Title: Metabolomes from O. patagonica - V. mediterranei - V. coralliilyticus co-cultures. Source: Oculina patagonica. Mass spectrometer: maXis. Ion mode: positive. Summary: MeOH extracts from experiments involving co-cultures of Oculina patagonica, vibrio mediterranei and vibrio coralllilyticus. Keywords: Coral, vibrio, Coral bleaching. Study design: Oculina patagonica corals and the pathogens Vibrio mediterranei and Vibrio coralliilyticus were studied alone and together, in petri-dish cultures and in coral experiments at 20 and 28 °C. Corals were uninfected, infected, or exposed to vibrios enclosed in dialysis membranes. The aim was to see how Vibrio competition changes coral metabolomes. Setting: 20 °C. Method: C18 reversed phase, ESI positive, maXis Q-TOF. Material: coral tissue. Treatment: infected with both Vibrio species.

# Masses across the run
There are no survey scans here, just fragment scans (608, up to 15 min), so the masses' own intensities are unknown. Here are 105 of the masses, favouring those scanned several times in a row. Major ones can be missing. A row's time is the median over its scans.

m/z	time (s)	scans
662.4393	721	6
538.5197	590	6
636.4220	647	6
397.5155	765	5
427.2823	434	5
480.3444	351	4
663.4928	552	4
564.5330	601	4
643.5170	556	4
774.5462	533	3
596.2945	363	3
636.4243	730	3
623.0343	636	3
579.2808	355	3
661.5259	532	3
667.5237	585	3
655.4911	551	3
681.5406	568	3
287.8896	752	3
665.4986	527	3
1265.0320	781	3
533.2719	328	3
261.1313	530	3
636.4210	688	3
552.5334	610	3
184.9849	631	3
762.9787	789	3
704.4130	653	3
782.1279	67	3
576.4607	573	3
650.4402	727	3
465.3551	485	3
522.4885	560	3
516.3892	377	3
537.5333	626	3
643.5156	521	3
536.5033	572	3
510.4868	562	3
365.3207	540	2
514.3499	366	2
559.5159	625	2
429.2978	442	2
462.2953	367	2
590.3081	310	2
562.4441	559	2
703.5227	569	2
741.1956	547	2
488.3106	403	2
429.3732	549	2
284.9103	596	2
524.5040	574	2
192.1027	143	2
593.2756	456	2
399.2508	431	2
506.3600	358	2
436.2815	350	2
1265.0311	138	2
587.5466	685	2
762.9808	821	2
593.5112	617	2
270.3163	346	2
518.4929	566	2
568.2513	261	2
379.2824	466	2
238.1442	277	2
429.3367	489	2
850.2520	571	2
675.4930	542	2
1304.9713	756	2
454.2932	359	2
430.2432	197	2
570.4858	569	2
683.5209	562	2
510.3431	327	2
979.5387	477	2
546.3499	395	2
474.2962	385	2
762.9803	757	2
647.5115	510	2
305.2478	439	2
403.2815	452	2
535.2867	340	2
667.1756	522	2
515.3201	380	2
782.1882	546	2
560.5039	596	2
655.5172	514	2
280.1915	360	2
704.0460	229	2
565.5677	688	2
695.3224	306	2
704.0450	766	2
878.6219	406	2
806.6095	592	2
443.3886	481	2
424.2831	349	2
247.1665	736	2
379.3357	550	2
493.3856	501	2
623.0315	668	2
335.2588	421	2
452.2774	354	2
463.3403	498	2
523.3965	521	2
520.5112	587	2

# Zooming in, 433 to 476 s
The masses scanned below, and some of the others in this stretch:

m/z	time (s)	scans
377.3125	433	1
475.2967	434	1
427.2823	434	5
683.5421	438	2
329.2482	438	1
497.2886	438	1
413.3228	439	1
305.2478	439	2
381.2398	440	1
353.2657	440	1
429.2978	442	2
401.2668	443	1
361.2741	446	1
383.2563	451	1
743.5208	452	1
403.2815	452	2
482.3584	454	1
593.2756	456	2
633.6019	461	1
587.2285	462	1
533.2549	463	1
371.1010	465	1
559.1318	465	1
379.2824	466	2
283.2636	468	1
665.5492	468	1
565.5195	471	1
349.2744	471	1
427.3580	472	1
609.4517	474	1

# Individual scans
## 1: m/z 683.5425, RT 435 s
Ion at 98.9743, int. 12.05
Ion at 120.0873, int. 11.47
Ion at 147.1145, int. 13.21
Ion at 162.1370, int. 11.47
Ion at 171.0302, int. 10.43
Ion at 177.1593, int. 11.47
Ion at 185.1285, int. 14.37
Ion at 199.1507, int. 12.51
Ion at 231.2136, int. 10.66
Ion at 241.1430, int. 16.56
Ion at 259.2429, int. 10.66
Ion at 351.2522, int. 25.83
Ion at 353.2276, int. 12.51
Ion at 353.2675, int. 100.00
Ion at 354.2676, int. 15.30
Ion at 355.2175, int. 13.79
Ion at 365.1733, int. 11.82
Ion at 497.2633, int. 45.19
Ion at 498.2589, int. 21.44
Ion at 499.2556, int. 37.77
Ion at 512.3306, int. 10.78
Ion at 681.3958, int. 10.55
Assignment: No formula scored well. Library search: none.

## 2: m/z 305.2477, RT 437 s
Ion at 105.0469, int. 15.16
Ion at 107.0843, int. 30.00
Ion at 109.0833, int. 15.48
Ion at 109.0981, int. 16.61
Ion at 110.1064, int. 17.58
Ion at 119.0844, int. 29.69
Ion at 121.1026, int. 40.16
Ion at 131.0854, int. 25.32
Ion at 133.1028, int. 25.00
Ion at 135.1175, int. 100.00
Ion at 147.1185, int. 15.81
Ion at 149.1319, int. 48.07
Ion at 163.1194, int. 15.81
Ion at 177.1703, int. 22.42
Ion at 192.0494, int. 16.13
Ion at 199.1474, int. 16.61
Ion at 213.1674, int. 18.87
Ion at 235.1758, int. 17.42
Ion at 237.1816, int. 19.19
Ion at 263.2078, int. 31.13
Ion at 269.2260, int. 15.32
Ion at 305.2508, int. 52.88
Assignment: Mass differences fit 2 H2O to 269.2260. Tentative formulas, best first: C20H33O2+ 0.68. Top candidate: [M+H]+ of C20H32O2. If C20H33O2+: fragment formulas: 269.2260 C20H29+, 149.1319 C11H17+, 135.1175 C10H15+, 131.0854 C10H11+, 121.1026 C9H13+, 119.0844 C9H11+, 107.0843 C8H11+. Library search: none.

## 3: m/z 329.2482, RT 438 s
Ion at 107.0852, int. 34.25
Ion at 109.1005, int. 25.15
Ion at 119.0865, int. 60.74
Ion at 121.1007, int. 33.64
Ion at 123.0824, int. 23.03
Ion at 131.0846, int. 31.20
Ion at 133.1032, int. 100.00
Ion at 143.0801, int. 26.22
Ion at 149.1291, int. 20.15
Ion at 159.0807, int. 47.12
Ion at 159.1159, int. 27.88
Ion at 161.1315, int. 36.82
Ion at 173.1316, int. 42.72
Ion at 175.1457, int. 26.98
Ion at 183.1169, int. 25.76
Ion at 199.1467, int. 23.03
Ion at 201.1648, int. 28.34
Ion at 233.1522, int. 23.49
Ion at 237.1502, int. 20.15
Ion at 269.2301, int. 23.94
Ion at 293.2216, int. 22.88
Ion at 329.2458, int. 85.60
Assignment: Ion formula C22H33O2+; adduct and structure open.
Assigned peaks:
  329.2458 C22H33O2+ precursor
  233.1522 C15H21O2+ (C7H12 lost)
  201.1648 C15H21+ (C7H12O2 lost)
  199.1467 C15H19+ (C7H14O2 lost)
  183.1169 C14H15+ (C8H18O2 lost)
  173.1316 C13H17+ (C9H16O2 lost)
  161.1315 C12H17+ (C10H16O2 lost)
  159.1159 C12H15+ (C10H18O2 lost)
  159.0807 C11H11O+ (C11H22O lost)
  131.0846 C10H11+ (C12H22O2 lost)
  121.1007 C9H13+
  119.0865 C9H11+
  109.1005 C8H13+
  107.0852 C8H11+

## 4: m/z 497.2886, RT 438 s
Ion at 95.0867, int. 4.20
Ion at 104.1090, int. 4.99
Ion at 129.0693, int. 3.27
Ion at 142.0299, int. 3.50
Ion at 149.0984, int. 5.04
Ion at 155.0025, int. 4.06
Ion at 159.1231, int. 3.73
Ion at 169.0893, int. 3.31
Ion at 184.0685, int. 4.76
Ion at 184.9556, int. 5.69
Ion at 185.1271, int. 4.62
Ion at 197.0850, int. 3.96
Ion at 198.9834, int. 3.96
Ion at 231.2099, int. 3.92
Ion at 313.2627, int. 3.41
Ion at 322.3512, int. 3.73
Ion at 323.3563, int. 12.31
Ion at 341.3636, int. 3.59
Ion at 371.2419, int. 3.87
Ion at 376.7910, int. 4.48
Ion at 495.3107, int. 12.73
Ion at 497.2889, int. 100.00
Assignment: Small ions: 159.1231 C6H15N4O+, 95.0867 C7H11+. No formula scored well. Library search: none.

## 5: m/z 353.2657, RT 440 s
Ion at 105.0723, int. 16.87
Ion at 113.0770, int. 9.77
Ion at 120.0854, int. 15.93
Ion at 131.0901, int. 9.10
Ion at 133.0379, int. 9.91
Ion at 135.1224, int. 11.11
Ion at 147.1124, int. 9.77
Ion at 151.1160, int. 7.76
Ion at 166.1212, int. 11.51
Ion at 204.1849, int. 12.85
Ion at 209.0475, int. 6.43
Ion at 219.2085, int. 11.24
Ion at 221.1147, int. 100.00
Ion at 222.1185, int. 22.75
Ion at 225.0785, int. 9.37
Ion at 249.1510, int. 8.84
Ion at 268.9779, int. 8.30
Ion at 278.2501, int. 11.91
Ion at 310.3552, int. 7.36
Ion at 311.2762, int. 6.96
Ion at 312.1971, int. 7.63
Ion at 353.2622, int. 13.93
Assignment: Ion formula C19H38NaO4+; adduct and structure open. This ion alone may not settle the call. Much of the strong signal is not assigned to this ion.

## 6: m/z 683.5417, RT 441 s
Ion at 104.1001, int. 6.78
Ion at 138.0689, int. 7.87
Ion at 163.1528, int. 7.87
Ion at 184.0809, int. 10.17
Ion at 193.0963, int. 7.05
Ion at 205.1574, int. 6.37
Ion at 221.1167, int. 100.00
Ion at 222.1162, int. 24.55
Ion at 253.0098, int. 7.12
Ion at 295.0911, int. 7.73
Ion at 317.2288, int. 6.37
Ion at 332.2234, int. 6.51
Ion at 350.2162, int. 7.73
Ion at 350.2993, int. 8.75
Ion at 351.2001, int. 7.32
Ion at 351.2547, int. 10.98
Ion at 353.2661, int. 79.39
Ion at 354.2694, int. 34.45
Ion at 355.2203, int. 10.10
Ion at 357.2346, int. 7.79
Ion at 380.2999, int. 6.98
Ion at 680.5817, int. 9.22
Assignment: Ion formula C38H76NaO8+; adduct and structure open. This ion alone may not settle the call.
Assigned peaks:
  351.2547 C21H35O4+
  351.2001 C16H31O8+

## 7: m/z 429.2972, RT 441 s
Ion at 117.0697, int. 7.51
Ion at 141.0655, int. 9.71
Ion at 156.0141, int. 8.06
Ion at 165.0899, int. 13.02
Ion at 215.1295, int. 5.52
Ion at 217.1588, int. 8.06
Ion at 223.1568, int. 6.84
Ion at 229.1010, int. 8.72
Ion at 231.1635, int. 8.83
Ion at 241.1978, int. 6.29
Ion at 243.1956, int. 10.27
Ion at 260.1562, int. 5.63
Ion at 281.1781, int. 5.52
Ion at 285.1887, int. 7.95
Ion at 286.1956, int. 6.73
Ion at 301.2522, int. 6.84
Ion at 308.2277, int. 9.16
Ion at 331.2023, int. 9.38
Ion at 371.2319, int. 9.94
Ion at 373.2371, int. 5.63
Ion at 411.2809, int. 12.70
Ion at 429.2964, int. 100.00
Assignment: Ion formula C25H42NaO4+; adduct and structure open. This ion alone may not settle the call.

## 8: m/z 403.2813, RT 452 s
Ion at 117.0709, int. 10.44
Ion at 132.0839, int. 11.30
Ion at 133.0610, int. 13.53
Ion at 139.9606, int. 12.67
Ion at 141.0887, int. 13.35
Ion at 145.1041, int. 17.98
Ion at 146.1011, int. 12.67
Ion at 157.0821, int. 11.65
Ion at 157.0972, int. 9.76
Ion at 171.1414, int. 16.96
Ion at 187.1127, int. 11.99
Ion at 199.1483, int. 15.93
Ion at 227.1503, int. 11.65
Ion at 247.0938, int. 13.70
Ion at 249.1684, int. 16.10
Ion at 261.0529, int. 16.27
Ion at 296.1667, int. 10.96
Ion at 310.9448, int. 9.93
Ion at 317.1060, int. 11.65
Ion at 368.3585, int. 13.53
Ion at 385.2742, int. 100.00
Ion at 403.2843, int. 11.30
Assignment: Ion formula probably C23H40NaO4+. This scan alone may not settle the call.

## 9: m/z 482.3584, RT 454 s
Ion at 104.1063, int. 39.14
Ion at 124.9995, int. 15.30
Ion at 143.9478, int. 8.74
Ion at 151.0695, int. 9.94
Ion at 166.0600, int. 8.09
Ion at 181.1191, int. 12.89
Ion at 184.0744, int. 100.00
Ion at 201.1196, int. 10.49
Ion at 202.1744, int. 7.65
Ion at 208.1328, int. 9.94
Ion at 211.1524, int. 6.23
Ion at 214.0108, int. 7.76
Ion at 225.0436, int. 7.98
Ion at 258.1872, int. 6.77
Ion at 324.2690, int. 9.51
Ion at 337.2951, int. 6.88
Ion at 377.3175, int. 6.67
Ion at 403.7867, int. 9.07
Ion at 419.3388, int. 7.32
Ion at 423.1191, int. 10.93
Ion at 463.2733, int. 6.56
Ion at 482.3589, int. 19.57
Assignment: Small ions: 104.1063 C5H14NO+. Tentative formulas, best first: C26H48N3O5+ 0.16. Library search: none.

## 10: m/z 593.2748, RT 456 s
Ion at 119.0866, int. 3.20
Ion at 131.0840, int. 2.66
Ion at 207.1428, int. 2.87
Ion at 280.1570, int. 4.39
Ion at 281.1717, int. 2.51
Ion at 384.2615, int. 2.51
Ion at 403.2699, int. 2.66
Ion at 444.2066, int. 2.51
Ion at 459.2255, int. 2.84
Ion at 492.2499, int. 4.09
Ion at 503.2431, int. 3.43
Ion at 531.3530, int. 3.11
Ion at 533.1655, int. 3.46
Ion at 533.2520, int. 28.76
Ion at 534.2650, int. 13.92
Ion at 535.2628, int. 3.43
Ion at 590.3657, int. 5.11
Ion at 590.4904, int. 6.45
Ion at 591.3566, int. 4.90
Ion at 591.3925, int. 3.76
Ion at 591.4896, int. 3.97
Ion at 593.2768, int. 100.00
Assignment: Ion formula probably C35H37N4O5+. This ion alone may not settle the call.

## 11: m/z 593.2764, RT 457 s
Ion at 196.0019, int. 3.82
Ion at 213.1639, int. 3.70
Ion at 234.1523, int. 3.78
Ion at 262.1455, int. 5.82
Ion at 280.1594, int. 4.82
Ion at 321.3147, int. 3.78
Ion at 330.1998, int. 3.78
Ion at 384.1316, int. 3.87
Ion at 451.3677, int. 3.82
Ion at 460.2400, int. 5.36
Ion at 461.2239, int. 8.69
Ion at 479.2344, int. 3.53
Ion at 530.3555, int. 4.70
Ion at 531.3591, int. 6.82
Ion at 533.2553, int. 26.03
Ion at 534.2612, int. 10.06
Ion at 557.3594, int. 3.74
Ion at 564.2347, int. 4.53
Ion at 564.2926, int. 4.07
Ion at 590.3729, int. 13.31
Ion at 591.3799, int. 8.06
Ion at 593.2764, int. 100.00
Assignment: Ion formula probably C35H37N4O5+. This ion alone may not settle the call.
Assigned peaks:
  593.2764 C35H37N4O5+ precursor
  533.2553 C33H33N4O3+ (C2H4O2 lost)
  479.2344 C31H31N2O3+ (C4H6N2O2 lost)
  461.2239 C31H29N2O2+ (C4H8N2O3 lost)
  460.2400 C31H30N3O+ (C4H7NO4 lost)
  384.1316 C23H18N3O3+
  262.1455 C15H20NO3+
  213.1639 C16H21+

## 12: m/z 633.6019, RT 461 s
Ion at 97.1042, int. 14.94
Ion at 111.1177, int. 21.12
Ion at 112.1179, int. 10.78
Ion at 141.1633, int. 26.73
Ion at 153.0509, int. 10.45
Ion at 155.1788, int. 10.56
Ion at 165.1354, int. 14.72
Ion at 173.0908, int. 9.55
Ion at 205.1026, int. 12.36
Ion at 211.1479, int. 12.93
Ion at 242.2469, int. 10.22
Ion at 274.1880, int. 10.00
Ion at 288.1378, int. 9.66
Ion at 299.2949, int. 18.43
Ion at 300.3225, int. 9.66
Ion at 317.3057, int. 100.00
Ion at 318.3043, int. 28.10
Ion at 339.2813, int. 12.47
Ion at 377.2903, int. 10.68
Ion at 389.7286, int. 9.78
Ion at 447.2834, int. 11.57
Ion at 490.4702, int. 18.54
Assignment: The ion at 317.3057 would be the monomer if this is a proton-bound dimer. Small ions: 155.1788 C11H23+, 141.1633 C10H21+, 111.1177 C8H15+. No formula scored well. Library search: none.

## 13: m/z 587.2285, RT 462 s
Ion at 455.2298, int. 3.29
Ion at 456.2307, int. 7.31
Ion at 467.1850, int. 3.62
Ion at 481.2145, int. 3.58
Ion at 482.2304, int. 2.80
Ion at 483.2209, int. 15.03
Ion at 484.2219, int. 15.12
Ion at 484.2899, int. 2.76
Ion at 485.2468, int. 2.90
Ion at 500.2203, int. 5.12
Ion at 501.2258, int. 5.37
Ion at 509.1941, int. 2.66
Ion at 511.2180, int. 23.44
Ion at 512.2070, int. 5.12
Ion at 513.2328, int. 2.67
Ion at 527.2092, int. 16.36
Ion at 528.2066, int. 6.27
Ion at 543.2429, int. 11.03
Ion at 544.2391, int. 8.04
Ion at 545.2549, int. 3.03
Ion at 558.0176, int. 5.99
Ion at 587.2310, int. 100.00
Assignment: Ion formula probably C35H31N4O5+. This scan alone may not settle the call.
Assigned peaks:
  587.2310 C35H31N4O5+ precursor
  543.2429 C34H31N4O3+ (CO2 lost)
  527.2092 C33H27N4O3+ (C2H4O2 lost)
  513.2328 C33H29N4O2+ (C2H2O3 lost)
  456.2307 C33H30NO+ (C2HN3O4 lost)
Structure candidates for C35H30N4O5 [M+H]+, most likely first:
  C=CC1=C(C)c2cc3[nH]c(c(C=CC(=O)O)c3C)c3c4nc(cc5[nH]c(cc1n2)c(C)c5C=C)C(C)=C4C(=O)C3C(=O)OC: 0.27
  not listed: 0.73

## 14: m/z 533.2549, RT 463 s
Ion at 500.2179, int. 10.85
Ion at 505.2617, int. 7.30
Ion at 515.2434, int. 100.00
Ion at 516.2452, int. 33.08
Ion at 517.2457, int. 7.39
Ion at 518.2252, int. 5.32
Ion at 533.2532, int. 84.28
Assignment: Ion formula probably C33H33N4O3+.
Assigned peaks:
  533.2532 C33H33N4O3+ precursor
  515.2434 C33H31N4O2+ (H2O lost)
  505.2617 C32H33N4O2+ (CO lost)

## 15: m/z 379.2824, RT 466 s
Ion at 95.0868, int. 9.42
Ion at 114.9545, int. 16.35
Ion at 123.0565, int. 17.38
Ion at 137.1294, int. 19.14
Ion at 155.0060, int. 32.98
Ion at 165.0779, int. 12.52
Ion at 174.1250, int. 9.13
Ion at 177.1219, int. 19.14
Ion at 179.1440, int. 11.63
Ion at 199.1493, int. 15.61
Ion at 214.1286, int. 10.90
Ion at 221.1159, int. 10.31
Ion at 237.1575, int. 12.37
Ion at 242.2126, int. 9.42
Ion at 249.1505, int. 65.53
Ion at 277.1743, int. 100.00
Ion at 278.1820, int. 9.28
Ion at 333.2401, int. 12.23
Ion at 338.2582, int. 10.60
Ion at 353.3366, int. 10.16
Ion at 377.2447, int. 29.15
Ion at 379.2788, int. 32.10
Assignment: Mass differences fit C2H6O to 333.2401. Small ions: 95.0868 C7H11+. No formula scored well. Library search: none.

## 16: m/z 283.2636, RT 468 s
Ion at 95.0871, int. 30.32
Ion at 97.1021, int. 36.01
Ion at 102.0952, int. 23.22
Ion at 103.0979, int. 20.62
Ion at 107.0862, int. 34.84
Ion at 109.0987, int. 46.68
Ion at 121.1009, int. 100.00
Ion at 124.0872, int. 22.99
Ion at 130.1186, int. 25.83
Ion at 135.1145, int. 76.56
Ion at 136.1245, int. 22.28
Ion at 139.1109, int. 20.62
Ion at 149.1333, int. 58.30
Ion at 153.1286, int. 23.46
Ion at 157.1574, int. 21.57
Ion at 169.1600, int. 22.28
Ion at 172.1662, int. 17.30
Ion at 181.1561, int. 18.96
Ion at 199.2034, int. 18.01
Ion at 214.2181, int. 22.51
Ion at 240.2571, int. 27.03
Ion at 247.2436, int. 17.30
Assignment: Ion formula C18H35O2+; adduct and structure open. Much of the strong signal is not assigned to this ion.

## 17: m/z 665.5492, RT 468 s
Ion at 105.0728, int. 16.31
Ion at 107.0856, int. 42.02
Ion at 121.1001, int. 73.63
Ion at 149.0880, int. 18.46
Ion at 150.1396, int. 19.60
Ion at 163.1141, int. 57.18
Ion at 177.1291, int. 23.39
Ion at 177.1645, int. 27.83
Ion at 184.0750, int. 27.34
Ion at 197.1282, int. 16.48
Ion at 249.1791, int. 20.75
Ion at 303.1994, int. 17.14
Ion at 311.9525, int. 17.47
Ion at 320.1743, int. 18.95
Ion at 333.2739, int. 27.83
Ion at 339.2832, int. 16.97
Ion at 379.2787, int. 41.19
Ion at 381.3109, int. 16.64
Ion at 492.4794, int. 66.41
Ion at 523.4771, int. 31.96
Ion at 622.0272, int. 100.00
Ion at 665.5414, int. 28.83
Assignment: Small ions: 107.0856 C8H11+. No formula scored well. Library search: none.

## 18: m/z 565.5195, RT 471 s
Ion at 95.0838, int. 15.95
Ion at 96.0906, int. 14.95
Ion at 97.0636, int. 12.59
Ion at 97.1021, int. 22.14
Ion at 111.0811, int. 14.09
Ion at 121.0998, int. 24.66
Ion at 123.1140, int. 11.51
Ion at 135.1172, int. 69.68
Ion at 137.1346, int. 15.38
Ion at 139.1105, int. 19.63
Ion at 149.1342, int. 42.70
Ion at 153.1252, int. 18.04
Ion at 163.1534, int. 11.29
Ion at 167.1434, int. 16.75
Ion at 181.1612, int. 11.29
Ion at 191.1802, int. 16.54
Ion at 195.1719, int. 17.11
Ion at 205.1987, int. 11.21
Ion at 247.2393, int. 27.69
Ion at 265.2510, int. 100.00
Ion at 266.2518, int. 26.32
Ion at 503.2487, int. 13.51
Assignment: Small ions: 135.1172 C10H15+, 97.1021 C7H13+. No formula scored well. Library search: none.

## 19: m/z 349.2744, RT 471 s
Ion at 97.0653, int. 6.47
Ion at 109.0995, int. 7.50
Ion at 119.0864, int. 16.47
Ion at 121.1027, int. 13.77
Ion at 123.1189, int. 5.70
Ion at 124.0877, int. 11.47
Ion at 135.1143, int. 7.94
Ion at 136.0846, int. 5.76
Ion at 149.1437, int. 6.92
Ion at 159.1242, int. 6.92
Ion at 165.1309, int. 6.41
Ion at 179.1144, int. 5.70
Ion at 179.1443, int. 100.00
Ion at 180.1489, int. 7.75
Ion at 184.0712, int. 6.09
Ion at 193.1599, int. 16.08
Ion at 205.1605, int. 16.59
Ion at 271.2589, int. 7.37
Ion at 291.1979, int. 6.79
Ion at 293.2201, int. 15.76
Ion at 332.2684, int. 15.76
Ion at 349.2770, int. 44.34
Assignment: Ion formula probably C22H37O3+.
Assigned peaks:
  349.2770 C22H37O3+ precursor
  291.1979 C18H27O3+ (C4H10 lost)
  205.1605 C14H21O+ (C8H16O2 lost)
  193.1599 C13H21O+ (C9H16O2 lost)
  179.1443 C12H19O+ (C10H18O2 lost)
  119.0864 C9H11+
  97.0653 C6H9O+
Structure candidates for C22H36O3 [M+H]+, most likely first:
  12,15-Epoxy-13,14-dimethyleicosa-10,12,14-trienoic acid, CCCCCc1oc(C=CCCCCCCCCC(=O)O)c(C)c1C: 0.10
  13-(5-pentylfuran-2-yl)tridec-8-enoic acid, CCCCCc1ccc(CCCCC=CCCCCCCC(=O)O)o1: 0.04
  not listed: 0.86

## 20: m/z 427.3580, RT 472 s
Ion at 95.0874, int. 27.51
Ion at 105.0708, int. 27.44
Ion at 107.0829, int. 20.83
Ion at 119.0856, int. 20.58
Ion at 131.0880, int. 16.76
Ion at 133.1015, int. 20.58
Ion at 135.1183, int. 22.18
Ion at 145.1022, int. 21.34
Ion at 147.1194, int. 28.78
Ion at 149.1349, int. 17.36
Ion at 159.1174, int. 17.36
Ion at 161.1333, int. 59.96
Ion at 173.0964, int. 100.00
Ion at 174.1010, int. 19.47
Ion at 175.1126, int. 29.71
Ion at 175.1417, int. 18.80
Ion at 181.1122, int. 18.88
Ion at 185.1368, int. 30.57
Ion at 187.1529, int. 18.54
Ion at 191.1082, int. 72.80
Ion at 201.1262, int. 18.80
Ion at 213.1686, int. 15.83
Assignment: Ion formula C29H47O2+; adduct and structure open.
Assigned peaks:
  201.1262 C14H17O+
  191.1082 C12H15O2+
  175.1126 C12H15O+
  173.0964 C12H13O+
  161.1333 C12H17+
  159.1174 C12H15+
  145.1022 C11H13+
  135.1183 C10H15+
  133.1015 C10H13+
  119.0856 C9H11+
  105.0708 C8H9+
Structure candidates for C29H46O2 [M+H]+, most likely first:
  CC(=O)OC1CCC2(C)C(=CCC3C2CCC2(C)C(C(C)C=CCC(C)C)CCC32)C1: 0.08
  CC(=O)OC1CCC2(C)C(=CCC3C2CCC2(C)C(C(C)=CCCC(C)C)CCC32)C1: 0.07
  CC(C=CC1(C(C)C)OC1C)C1CCC2C3CC=C4CC(O)CCC4(C)C3CCC12C: 0.04
  not listed: 0.81

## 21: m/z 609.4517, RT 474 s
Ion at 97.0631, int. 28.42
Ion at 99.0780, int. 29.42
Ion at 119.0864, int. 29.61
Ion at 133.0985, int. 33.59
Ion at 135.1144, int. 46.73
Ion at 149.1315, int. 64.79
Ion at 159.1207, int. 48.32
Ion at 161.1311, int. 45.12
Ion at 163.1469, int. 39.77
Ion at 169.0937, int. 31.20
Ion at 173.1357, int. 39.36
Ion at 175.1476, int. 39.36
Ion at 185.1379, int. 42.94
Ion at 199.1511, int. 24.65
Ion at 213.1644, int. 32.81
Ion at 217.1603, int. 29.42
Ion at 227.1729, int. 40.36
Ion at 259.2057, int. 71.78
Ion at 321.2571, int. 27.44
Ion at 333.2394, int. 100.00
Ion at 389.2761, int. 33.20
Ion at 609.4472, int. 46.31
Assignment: Ion formula C39H61O5+; adduct and structure open. This scan alone may not settle the call.

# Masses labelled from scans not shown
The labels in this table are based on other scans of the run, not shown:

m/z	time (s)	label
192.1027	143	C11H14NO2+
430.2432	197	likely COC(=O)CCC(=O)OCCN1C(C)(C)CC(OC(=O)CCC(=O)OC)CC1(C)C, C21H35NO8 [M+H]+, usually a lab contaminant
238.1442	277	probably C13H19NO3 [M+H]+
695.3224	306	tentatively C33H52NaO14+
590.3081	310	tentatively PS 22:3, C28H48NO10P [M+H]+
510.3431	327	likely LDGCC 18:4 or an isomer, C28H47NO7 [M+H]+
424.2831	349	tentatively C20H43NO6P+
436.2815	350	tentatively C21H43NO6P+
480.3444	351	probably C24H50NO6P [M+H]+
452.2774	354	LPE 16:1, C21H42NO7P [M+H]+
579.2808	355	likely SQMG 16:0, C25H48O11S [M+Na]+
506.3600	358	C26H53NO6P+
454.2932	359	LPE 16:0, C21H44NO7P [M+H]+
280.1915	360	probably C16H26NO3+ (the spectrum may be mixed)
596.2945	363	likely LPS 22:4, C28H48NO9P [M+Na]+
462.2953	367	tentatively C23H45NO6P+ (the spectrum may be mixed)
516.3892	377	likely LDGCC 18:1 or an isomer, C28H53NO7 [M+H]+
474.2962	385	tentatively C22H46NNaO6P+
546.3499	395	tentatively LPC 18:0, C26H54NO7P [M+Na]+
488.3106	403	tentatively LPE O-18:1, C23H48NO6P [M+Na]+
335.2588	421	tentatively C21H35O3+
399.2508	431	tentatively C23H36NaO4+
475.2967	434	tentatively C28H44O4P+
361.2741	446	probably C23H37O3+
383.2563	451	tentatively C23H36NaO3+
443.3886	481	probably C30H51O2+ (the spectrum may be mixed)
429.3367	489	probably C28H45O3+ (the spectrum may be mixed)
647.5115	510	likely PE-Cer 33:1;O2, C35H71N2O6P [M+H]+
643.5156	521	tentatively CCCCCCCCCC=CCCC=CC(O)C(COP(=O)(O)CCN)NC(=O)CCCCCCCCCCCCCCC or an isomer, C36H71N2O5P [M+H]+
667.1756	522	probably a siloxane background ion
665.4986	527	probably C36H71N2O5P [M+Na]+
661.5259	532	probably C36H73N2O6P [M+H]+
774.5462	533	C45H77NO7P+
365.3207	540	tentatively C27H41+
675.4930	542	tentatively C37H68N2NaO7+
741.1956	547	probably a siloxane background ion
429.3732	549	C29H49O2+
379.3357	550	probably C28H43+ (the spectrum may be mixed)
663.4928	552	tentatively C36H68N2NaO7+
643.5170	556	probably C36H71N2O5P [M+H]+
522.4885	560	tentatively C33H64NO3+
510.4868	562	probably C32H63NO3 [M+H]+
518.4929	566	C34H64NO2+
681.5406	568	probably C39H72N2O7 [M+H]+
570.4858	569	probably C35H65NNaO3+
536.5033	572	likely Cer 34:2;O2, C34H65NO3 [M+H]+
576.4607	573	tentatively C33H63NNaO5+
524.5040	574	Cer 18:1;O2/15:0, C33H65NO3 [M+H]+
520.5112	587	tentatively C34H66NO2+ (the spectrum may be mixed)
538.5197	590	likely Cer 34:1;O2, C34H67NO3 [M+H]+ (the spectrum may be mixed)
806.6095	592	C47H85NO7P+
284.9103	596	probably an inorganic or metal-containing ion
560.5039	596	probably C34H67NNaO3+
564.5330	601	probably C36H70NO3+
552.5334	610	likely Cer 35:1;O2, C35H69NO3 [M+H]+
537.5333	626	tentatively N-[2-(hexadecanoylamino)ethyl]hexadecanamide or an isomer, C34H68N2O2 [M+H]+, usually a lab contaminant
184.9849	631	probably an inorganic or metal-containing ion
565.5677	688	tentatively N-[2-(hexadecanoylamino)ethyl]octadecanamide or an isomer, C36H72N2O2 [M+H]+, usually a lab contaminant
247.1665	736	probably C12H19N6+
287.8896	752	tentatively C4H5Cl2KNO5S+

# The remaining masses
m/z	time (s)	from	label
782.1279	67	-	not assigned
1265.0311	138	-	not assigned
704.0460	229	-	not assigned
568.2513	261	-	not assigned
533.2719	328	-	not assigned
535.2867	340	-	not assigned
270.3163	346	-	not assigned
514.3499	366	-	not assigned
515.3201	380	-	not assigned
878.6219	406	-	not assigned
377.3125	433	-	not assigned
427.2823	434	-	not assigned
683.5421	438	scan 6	probably C38H76NaO8+
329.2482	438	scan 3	C22H33O2+
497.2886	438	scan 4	not assigned
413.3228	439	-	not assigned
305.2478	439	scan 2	not assigned
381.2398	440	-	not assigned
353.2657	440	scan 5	probably C19H38NaO4+ (the spectrum may be mixed)
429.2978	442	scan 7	probably C25H42NaO4+
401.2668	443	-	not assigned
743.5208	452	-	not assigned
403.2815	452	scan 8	tentatively C23H40NaO4+
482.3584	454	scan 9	not assigned
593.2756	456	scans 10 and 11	tentatively C35H37N4O5+
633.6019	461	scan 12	not assigned
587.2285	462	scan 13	tentatively C35H31N4O5+
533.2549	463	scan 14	tentatively C33H33N4O3+
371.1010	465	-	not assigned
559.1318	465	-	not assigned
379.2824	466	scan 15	not assigned
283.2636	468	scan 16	probably C18H35O2+ (the spectrum may be mixed)
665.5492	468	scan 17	not assigned
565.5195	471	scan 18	not assigned
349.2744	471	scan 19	tentatively C22H37O3+
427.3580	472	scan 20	C29H47O2+
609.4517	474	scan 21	probably C39H61O5+
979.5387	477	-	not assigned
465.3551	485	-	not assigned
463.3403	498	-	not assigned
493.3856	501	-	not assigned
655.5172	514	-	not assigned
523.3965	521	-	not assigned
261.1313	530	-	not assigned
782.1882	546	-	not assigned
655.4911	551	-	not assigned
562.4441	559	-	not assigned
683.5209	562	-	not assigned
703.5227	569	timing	probably [M+Na]+ of the molecule that gives 681.5406 (C39H72N2O7)
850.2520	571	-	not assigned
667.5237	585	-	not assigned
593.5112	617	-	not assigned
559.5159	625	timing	probably [M+Na]+ of the molecule that gives 537.5333 (tentatively N-[2-(hexadecanoylamino)ethyl]hexadecanamide or an isomer), usually a lab contaminant
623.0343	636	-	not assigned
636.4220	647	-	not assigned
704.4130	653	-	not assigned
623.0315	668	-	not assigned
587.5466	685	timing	probably [M+Na]+ of the molecule that gives 565.5677 (tentatively N-[2-(hexadecanoylamino)ethyl]octadecanamide or an isomer), usually a lab contaminant
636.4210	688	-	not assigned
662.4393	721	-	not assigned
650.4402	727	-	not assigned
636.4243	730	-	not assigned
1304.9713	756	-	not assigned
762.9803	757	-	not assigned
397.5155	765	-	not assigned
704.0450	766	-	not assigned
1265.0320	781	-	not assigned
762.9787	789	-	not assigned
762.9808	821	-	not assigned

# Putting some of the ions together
- At 568 s, 2 masses probably come from one molecule, C39H72N2O7: 681.5406 [M+H]+ and 703.5227 [M+Na]+.
- At 626 s, 2 masses probably come from one molecule, tentatively N-[2-(hexadecanoylamino)ethyl]hexadecanamide or an isomer (C34H68N2O2), usually a lab contaminant: 537.5333 [M+H]+ and 559.5159 [M+Na]+.
- At 688 s, 2 masses probably come from one molecule, tentatively N-[2-(hexadecanoylamino)ethyl]octadecanamide or an isomer (C36H72N2O2), usually a lab contaminant: 565.5677 [M+H]+ and 587.5466 [M+Na]+.